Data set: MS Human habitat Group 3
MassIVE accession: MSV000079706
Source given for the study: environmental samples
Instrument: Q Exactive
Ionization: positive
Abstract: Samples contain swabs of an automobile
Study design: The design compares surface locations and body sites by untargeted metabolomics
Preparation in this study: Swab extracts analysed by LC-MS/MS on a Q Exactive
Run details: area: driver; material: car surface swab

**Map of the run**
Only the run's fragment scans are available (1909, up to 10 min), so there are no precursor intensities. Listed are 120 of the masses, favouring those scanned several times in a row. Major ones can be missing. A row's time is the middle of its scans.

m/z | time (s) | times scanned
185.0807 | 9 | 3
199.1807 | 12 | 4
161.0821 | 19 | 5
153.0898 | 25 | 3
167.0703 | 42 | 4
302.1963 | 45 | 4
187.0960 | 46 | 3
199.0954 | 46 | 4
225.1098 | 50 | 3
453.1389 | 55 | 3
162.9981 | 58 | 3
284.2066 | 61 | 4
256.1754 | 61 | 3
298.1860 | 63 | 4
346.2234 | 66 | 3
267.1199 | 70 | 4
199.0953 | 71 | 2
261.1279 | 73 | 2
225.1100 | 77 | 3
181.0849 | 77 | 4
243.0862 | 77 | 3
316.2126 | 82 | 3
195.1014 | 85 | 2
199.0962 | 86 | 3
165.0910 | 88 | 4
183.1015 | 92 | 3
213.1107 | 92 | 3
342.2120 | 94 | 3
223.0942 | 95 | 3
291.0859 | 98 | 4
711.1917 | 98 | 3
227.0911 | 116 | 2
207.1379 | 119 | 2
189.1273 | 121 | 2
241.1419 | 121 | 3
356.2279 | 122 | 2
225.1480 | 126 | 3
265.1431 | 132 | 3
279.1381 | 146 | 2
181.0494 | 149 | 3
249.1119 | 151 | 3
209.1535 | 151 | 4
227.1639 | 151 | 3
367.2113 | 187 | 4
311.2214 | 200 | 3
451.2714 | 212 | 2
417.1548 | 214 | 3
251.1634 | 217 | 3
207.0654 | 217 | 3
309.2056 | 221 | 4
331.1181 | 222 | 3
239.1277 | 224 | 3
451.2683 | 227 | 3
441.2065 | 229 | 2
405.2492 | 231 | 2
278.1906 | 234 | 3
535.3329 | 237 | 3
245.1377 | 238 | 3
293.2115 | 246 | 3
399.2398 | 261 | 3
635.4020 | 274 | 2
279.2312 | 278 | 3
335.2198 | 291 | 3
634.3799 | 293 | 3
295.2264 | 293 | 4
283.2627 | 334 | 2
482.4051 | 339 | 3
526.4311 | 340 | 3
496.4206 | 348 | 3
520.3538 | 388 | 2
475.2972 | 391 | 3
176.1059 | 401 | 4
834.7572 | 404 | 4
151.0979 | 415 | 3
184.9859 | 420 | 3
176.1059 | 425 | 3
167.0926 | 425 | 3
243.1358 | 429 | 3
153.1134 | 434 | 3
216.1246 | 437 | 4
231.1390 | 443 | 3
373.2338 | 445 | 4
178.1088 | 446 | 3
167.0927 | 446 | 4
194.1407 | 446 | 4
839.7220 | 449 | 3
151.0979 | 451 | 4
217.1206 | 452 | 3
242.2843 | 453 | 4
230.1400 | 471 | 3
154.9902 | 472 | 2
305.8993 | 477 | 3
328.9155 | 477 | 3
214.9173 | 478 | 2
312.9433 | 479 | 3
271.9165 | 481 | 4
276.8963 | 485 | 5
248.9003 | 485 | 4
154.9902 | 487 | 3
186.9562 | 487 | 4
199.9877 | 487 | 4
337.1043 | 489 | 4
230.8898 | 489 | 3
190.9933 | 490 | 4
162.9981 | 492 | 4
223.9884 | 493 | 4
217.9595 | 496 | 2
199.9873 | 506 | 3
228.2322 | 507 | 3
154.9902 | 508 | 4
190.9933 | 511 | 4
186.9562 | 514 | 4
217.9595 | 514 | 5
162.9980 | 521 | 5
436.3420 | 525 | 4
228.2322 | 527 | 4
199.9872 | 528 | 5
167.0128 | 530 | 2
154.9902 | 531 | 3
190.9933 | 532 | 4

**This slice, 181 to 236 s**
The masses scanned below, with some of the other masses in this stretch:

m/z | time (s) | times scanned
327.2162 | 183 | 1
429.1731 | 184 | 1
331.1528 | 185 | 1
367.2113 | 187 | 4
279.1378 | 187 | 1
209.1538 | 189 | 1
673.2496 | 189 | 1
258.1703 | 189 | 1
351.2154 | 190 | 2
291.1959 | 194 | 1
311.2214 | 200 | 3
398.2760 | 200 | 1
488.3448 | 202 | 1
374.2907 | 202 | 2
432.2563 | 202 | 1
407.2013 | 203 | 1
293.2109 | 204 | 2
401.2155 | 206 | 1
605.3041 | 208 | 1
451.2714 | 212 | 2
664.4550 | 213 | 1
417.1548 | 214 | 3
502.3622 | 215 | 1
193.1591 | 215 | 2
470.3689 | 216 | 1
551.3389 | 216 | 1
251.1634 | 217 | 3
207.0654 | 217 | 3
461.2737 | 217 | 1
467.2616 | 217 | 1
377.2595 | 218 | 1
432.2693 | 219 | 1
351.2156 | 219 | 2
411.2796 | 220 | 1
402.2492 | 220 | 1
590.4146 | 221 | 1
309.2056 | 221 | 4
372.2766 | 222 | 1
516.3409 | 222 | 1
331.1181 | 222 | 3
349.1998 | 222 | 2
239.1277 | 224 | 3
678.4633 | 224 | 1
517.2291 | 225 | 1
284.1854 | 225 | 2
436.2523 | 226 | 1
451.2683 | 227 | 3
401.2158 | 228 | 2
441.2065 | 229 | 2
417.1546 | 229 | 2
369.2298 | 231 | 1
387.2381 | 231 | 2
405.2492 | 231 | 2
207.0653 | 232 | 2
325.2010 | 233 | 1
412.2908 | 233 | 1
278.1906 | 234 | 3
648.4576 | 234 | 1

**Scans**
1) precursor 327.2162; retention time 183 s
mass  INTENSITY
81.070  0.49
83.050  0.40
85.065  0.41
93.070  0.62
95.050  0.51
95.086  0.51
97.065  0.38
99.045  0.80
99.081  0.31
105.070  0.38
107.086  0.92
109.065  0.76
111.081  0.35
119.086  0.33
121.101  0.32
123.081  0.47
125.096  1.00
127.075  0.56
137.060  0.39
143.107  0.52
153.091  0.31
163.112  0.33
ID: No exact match. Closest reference: FA 18:3;O2 ([M+H-H2O]+ 293.2111), shifted by +34.0055 (+H2O2). That gives C18H31O5+. The formula is firmer than the structure.
Peaks: 81.070 = C6H9+ | 83.050 = C5H7O+ | 85.065 = C5H9O+ | 93.070 = C7H9+ | 95.050 = C6H7O+ | 95.086 = C7H11+ | 97.065 = C6H9O+ | 105.070 = C8H9+ | 107.086 = C8H11+ | 109.065 = C7H9O+ | 111.081 = C7H11O+ | 119.086 = C9H11+ | 121.101 = C9H13+ | 123.081 = C8H11O+ | 125.096 = C8H13O+ | 127.075 = C7H11O2+ | 143.107 = C8H15O2+ | 153.091 = C9H13O2+ | 163.112 = C11H15O+

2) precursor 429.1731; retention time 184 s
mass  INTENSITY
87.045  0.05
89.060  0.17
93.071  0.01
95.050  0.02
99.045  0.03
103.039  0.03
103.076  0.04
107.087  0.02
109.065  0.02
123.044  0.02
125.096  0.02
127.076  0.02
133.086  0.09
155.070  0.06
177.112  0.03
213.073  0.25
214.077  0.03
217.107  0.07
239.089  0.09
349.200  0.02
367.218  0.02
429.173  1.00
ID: C18H30NaO10+; most likely C18H30O10 as [M+Na]+. No structure assigned.
Peaks: 87.045 = C4H7O2+ | 89.060 = C4H9O2+ | 95.050 = C6H7O+ | 99.045 = C5H7O2+ | 103.039 = C4H7O3+ | 103.076 = C5H11O2+ | 109.065 = C7H9O+ | 123.044 = C7H7O2+ | 125.096 = C8H13O+ | 127.076 = C7H11O2+ | 155.070 = C8H11O3+ | 177.112 = C8H17O4+ | 213.073 = C8H14NaO5+ | 217.107 = C10H17O5+ | 239.089 = C10H16NaO5+ | 429.173 = precursor

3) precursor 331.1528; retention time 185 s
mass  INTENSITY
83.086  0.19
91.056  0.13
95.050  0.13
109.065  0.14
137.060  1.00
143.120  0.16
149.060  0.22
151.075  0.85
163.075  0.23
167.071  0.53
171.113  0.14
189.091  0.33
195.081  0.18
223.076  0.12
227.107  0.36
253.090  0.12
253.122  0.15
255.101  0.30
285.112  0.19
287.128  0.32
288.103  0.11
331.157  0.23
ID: C19H23O5+; most likely C19H22O5 as [M+H]+. No structure assigned.
Peaks: 83.086 = C6H11+ | 95.050 = C6H7O+ | 109.065 = C7H9O+ | 137.060 = C8H9O2+ | 149.060 = C9H9O2+ | 151.075 = C9H11O2+ | 163.075 = C10H11O2+ | 167.071 = C9H11O3+ | 189.091 = C12H13O2+ | 195.081 = C14H11O+ | 227.107 = C15H15O2+ | 253.122 = C17H17O2+ | 255.101 = C16H15O3+ | 285.112 = C17H17O4+ | 287.128 = C17H19O4+ | 331.157 = precursor

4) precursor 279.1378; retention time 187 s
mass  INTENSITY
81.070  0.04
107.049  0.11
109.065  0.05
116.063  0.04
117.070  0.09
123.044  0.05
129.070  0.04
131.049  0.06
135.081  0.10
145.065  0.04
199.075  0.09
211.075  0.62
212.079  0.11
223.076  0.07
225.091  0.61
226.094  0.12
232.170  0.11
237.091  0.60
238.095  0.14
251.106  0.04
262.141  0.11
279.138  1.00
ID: Composition C19H19O2+; not identified further.
Peaks: 81.070 = C6H9+ | 107.049 = C7H7O+ | 109.065 = C7H9O+ | 117.070 = C9H9+ | 123.044 = C7H7O2+ | 129.070 = C10H9+ | 131.049 = C9H7O+ | 135.081 = C9H11O+ | 145.065 = C10H9O+ | 199.075 = C13H11O2+ | 211.075 = C14H11O2+ | 223.076 = C15H11O2+ | 225.091 = C15H13O2+ | 237.091 = C16H13O2+ | 251.106 = C17H15O2+ | 279.138 = precursor

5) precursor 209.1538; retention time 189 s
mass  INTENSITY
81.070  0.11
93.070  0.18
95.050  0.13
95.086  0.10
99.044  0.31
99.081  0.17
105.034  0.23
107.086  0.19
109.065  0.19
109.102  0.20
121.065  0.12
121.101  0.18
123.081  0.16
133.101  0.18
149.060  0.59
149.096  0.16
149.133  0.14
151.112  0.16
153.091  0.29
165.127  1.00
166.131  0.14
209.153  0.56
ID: C13H21O2+; most likely C13H20O2 as [M+H]+. No structure assigned.
Peaks: 81.070 = C6H9+ | 93.070 = C7H9+ | 95.050 = C6H7O+ | 95.086 = C7H11+ | 99.044 = C5H7O2+ | 99.081 = C6H11O+ | 105.034 = C7H5O+ | 107.086 = C8H11+ | 109.065 = C7H9O+ | 109.102 = C8H13+ | 121.065 = C8H9O+ | 121.101 = C9H13+ | 123.081 = C8H11O+ | 149.096 = C10H13O+ | 149.133 = C11H17+ | 151.112 = C10H15O+ | 153.091 = C9H13O2+ | 165.127 = C11H17O+ | 209.153 = precursor

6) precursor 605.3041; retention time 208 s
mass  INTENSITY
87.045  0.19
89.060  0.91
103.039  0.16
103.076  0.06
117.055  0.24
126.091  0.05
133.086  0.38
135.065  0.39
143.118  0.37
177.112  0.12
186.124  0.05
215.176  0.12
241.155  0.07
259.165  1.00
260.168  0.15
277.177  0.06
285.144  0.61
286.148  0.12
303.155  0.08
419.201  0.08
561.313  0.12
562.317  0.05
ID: Ranked ion formulas (unconfirmed): C29H46N2NaO10+ 0.16. Small ions: 117.055 C5H9O3+, 103.076 C5H11O2+, 103.039 C4H7O3+, 89.060 C4H9O2+, 87.045 C4H7O2+. Commonly read as 89.060 (polyethylene glycol unit), though other structures fit.

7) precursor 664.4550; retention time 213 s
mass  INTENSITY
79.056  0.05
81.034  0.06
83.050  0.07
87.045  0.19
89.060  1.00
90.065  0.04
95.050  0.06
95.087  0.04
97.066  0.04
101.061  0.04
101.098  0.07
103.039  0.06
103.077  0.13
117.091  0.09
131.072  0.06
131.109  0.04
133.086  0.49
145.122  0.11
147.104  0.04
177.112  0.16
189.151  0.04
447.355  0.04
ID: Ranked ion formulas (unconfirmed): C34H67NO9P+ 0.57. If right, neutral C34H66NO9P, [M+H]+. Under C34H67NO9P+: fragment formulas: 145.122 C8H17O2+, 117.091 C6H13O2+, 103.039 C4H7O3+, 95.050 C6H7O+, 87.045 C4H7O2+, 83.050 C5H7O+, 81.034 C5H5O+.

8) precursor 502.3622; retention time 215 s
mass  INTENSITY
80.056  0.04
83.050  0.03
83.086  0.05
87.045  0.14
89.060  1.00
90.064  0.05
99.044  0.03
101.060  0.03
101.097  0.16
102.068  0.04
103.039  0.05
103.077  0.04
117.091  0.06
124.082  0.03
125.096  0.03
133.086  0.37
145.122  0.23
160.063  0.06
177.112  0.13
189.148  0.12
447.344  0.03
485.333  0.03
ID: Best ion formula, uncertain: C27H49N3NaO4+. Another ion of the same compound would help confirm this.
Peaks: 83.086 = C6H11+ | 87.045 = C4H7O2+ | 101.097 = C6H13O+ | 103.039 = C4H7O3+ | 117.091 = C6H13O2+ | 145.122 = C8H17O2+ | 189.148 = C10H21O3+

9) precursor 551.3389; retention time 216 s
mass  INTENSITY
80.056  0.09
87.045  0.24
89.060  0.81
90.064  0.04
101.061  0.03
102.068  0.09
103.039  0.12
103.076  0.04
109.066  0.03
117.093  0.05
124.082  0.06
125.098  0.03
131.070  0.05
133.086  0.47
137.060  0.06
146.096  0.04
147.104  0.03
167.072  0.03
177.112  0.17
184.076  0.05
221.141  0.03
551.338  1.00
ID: Small ions: 103.039 C4H7O3+, 89.060 C4H9O2+, 87.045 C4H7O2+. Commonly read as 89.060 (polyethylene glycol unit), though other structures fit.

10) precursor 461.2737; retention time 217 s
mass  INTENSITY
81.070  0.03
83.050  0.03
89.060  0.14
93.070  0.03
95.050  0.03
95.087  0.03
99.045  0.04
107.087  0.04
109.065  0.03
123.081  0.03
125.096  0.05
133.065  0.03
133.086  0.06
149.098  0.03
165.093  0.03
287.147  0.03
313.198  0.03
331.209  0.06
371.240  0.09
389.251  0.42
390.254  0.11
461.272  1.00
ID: Small ions: 125.096 C8H13O+, 123.081 C8H11O+, 109.065 C7H9O+, 99.045 C5H7O2+, 95.050 C6H7O+, 93.070 C7H9+, 89.060 C4H9O2+, 83.050 C5H7O+, 81.070 C6H9+. Commonly read as 89.060 (polyethylene glycol unit), though other structures fit.

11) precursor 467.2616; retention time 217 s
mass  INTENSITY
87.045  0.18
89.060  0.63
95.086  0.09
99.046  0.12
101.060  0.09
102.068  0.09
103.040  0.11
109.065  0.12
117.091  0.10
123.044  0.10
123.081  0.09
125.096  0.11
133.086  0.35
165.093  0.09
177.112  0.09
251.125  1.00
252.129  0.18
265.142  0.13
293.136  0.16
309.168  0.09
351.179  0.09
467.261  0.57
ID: Best ion formula, uncertain: C23H40NaO8+. This spectrum alone may not be enough to confirm it.
Peaks: 87.045 = C4H7O2+ | 89.060 = C4H9O2+ | 95.086 = C7H11+ | 101.060 = C5H9O2+ | 103.040 = C4H7O3+ | 109.065 = C7H9O+ | 117.091 = C6H13O2+ | 123.044 = C7H7O2+ | 123.081 = C8H11O+ | 125.096 = C8H13O+ | 177.112 = C8H17O4+ | 251.125 = C12H20NaO4+ | 265.142 = C13H22NaO4+ | 293.136 = C14H22NaO5+ | 309.168 = C15H26NaO5+ | 351.179 = C17H28NaO6+ | 467.261 = precursor

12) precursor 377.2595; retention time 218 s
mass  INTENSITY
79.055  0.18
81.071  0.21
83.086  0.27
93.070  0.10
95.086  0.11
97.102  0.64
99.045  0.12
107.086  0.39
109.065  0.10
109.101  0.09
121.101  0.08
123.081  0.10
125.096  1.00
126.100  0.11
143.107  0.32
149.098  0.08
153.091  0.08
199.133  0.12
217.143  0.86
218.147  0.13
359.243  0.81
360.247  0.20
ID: Small ions: 125.096 C8H13O+, 123.081 C8H11O+, 121.101 C9H13+, 109.101 C8H13+, 109.065 C7H9O+, 107.086 C8H11+, 99.045 C5H7O2+, 97.102 C7H13+, 95.086 C7H11+, 93.070 C7H9+, 83.086 C6H11+, 81.071 C6H9+, 79.055 C6H7+.

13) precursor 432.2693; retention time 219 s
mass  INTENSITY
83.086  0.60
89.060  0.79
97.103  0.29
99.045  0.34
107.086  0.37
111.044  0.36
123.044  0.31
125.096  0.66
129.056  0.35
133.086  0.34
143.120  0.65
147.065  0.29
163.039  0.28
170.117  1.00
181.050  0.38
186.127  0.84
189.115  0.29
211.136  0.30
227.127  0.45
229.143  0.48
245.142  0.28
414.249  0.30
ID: Small ions: 125.096 C8H13O+, 123.044 C7H7O2+, 111.044 C6H7O2+, 107.086 C8H11+, 99.045 C5H7O2+, 89.060 C4H9O2+, 83.086 C6H11+. Commonly read as 89.060 (polyethylene glycol unit), though other structures fit.

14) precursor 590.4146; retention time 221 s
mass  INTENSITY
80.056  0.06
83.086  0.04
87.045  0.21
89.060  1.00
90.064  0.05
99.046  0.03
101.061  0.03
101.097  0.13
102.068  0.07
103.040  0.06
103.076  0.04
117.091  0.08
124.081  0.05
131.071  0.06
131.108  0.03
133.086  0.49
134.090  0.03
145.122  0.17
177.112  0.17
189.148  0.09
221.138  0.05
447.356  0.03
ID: Best ion formula, uncertain: C27H60NO12+.
Peaks: 83.086 = C6H11+ | 87.045 = C4H7O2+ | 89.060 = C4H9O2+ | 101.097 = C6H13O+ | 103.040 = C4H7O3+ | 103.076 = C5H11O2+ | 117.091 = C6H13O2+ | 131.071 = C6H11O3+ | 145.122 = C8H17O2+ | 177.112 = C8H17O4+ | 189.148 = C10H21O3+ | 221.138 = C10H21O5+

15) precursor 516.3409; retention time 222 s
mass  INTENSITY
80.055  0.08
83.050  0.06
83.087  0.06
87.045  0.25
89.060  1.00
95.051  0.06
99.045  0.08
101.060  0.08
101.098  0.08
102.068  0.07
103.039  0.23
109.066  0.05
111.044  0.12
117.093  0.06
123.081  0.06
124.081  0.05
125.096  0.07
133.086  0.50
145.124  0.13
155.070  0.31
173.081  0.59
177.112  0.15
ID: Small ions: 125.096 C8H13O+, 123.081 C8H11O+, 111.044 C6H7O2+, 103.039 C4H7O3+, 101.060 C5H9O2+, 99.045 C5H7O2+, 89.060 C4H9O2+, 87.045 C4H7O2+, 83.050 C5H7O+. Commonly read as 89.060 (polyethylene glycol unit), though other structures fit.

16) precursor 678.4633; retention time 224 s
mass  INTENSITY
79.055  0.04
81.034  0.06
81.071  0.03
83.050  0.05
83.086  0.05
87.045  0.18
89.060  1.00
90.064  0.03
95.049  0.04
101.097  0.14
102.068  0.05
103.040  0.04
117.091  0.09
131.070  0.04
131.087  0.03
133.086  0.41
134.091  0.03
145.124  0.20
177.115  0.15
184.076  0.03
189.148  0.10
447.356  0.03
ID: Small ions: 117.091 C6H13O2+, 101.097 C6H13O+, 89.060 C4H9O2+, 87.045 C4H7O2+, 83.086 C6H11+, 81.034 C5H5O+. Commonly read as 89.060 (polyethylene glycol unit), though other structures fit.

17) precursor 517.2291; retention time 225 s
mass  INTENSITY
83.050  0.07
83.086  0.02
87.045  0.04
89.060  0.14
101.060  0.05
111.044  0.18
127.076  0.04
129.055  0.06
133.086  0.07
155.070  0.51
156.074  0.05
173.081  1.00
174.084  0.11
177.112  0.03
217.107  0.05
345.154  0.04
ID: C24H37O12+; most likely C24H36O12 as [M+H]+. No structure assigned. Class: Carboxylic acids and derivatives.
Peaks: 83.050 = C5H7O+ | 89.060 = C4H9O2+ | 101.060 = C5H9O2+ | 111.044 = C6H7O2+ | 129.055 = C6H9O3+ | 155.070 = C8H11O3+ | 173.081 = C8H13O4+ | 217.107 = C10H17O5+ | 345.154 = C16H25O8+
Ranked candidates for C24H36O12 [M+H]+: O=C1CCCCC(=O)OCCOC(=O)CCCCC(=O)OCCOC(=O)CCCCC(=O)OCCO1 (in silico) (20%) | other (80%)

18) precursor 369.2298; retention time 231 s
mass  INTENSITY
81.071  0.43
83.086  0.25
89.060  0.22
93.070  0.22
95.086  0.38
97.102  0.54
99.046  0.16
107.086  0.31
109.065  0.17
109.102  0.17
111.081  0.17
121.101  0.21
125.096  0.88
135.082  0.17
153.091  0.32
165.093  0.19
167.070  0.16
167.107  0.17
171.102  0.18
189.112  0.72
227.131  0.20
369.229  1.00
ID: Ranked ion formulas (unconfirmed): C17H37O6S+ 0.39. Small ions: 125.096 C8H13O+, 121.101 C9H13+, 111.081 C7H11O+, 109.102 C8H13+, 109.065 C7H9O+, 107.086 C8H11+, 97.102 C7H13+, 95.086 C7H11+, 93.070 C7H9+, 89.060 C4H9O2+, 83.086 C6H11+, 81.071 C6H9+. Commonly read as 89.060 (polyethylene glycol unit), though other structures fit.

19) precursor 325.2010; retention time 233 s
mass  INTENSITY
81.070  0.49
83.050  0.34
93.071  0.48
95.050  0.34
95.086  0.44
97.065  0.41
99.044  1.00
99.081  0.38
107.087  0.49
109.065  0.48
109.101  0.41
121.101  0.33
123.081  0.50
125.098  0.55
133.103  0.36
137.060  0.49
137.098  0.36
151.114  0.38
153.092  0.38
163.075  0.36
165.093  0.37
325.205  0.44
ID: C18H29O5+; most likely C18H28O5 as [M+H]+. No structure assigned.
Peaks: 81.070 = C6H9+ | 83.050 = C5H7O+ | 95.050 = C6H7O+ | 95.086 = C7H11+ | 97.065 = C6H9O+ | 99.044 = C5H7O2+ | 99.081 = C6H11O+ | 109.065 = C7H9O+ | 109.101 = C8H13+ | 121.101 = C9H13+ | 123.081 = C8H11O+ | 137.060 = C8H9O2+ | 153.092 = C9H13O2+ | 163.075 = C10H11O2+ | 325.205 = precursor
Ranked candidates for C18H28O5 [M+H]+: Hymeglusin, CC(=CC(=O)O)C=C(C)CC(C)CCCCC1OC(=O)C1CO (9%) | CC12CC3OCCCC3OC1CC1OC3CCCOC3CC1O2 (5%) | other (86%)

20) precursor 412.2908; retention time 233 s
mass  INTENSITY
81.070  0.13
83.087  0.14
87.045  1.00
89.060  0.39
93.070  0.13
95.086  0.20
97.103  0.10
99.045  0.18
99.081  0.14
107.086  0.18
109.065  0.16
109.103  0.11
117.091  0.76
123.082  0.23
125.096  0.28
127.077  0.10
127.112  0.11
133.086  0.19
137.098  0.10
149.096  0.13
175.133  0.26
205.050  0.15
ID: C19H42NO8+; most likely C19H38O8 as [M+NH4]+. No structure assigned.
Peaks: 81.070 = C6H9+ | 87.045 = C4H7O2+ | 89.060 = C4H9O2+ | 93.070 = C7H9+ | 95.086 = C7H11+ | 99.045 = C5H7O2+ | 99.081 = C6H11O+ | 107.086 = C8H11+ | 109.065 = C7H9O+ | 117.091 = C6H13O2+ | 125.096 = C8H13O+ | 127.112 = C8H15O+ | 149.096 = C10H13O+ | 175.133 = C9H19O3+

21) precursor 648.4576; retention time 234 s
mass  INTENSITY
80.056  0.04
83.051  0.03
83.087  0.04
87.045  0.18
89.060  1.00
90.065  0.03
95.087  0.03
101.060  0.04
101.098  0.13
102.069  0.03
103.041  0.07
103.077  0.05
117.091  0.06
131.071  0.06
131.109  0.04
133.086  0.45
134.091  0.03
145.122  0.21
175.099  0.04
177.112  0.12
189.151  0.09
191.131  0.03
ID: Ranked ion formulas (unconfirmed): C34H67NO8P+ 0.26. Small ions: 131.071 C6H11O3+, 117.091 C6H13O2+, 89.060 C4H9O2+, 87.045 C4H7O2+. Commonly read as 89.060 (polyethylene glycol unit), though other structures fit.

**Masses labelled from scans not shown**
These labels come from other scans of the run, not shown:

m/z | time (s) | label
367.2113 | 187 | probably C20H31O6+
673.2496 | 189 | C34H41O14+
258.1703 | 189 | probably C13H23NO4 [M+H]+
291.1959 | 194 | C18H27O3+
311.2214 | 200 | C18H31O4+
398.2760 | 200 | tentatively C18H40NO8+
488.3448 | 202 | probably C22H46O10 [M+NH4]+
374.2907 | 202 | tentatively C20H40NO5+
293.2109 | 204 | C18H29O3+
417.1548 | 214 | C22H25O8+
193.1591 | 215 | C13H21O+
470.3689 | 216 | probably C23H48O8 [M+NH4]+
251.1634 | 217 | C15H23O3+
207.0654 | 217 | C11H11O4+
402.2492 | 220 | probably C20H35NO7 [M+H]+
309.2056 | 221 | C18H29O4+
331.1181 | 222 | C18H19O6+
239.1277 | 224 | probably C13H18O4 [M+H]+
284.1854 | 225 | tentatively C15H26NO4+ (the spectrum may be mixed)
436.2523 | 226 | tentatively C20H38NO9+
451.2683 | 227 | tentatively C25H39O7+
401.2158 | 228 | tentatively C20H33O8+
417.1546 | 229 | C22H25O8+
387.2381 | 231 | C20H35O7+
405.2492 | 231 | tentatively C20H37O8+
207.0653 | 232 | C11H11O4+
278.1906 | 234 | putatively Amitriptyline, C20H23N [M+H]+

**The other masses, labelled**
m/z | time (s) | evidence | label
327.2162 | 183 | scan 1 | C18H31O5+
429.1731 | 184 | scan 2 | probably C18H30O10 [M+Na]+
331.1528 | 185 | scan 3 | probably C19H22O5 [M+H]+
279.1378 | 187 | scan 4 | C19H19O2+
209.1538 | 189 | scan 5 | probably C13H20O2 [M+H]+
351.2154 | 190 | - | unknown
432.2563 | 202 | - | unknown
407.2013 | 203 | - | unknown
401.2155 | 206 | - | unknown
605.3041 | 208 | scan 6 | unknown
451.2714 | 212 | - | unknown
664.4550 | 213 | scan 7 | unknown
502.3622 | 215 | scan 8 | tentatively C27H49N3NaO4+
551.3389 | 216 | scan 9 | unknown
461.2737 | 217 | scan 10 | unknown
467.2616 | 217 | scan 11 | tentatively C23H40NaO8+
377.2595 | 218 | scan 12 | unknown
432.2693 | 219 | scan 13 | unknown
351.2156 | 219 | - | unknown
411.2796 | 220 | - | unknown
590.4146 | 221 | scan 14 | tentatively C27H60NO12+
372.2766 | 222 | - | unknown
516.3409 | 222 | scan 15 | unknown
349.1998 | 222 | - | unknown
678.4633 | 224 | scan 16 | unknown
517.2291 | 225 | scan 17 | probably C24H36O12 [M+H]+
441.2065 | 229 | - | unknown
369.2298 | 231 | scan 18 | unknown
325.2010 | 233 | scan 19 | probably C18H28O5 [M+H]+
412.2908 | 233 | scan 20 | probably C19H38O8 [M+NH4]+
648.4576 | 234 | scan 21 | unknown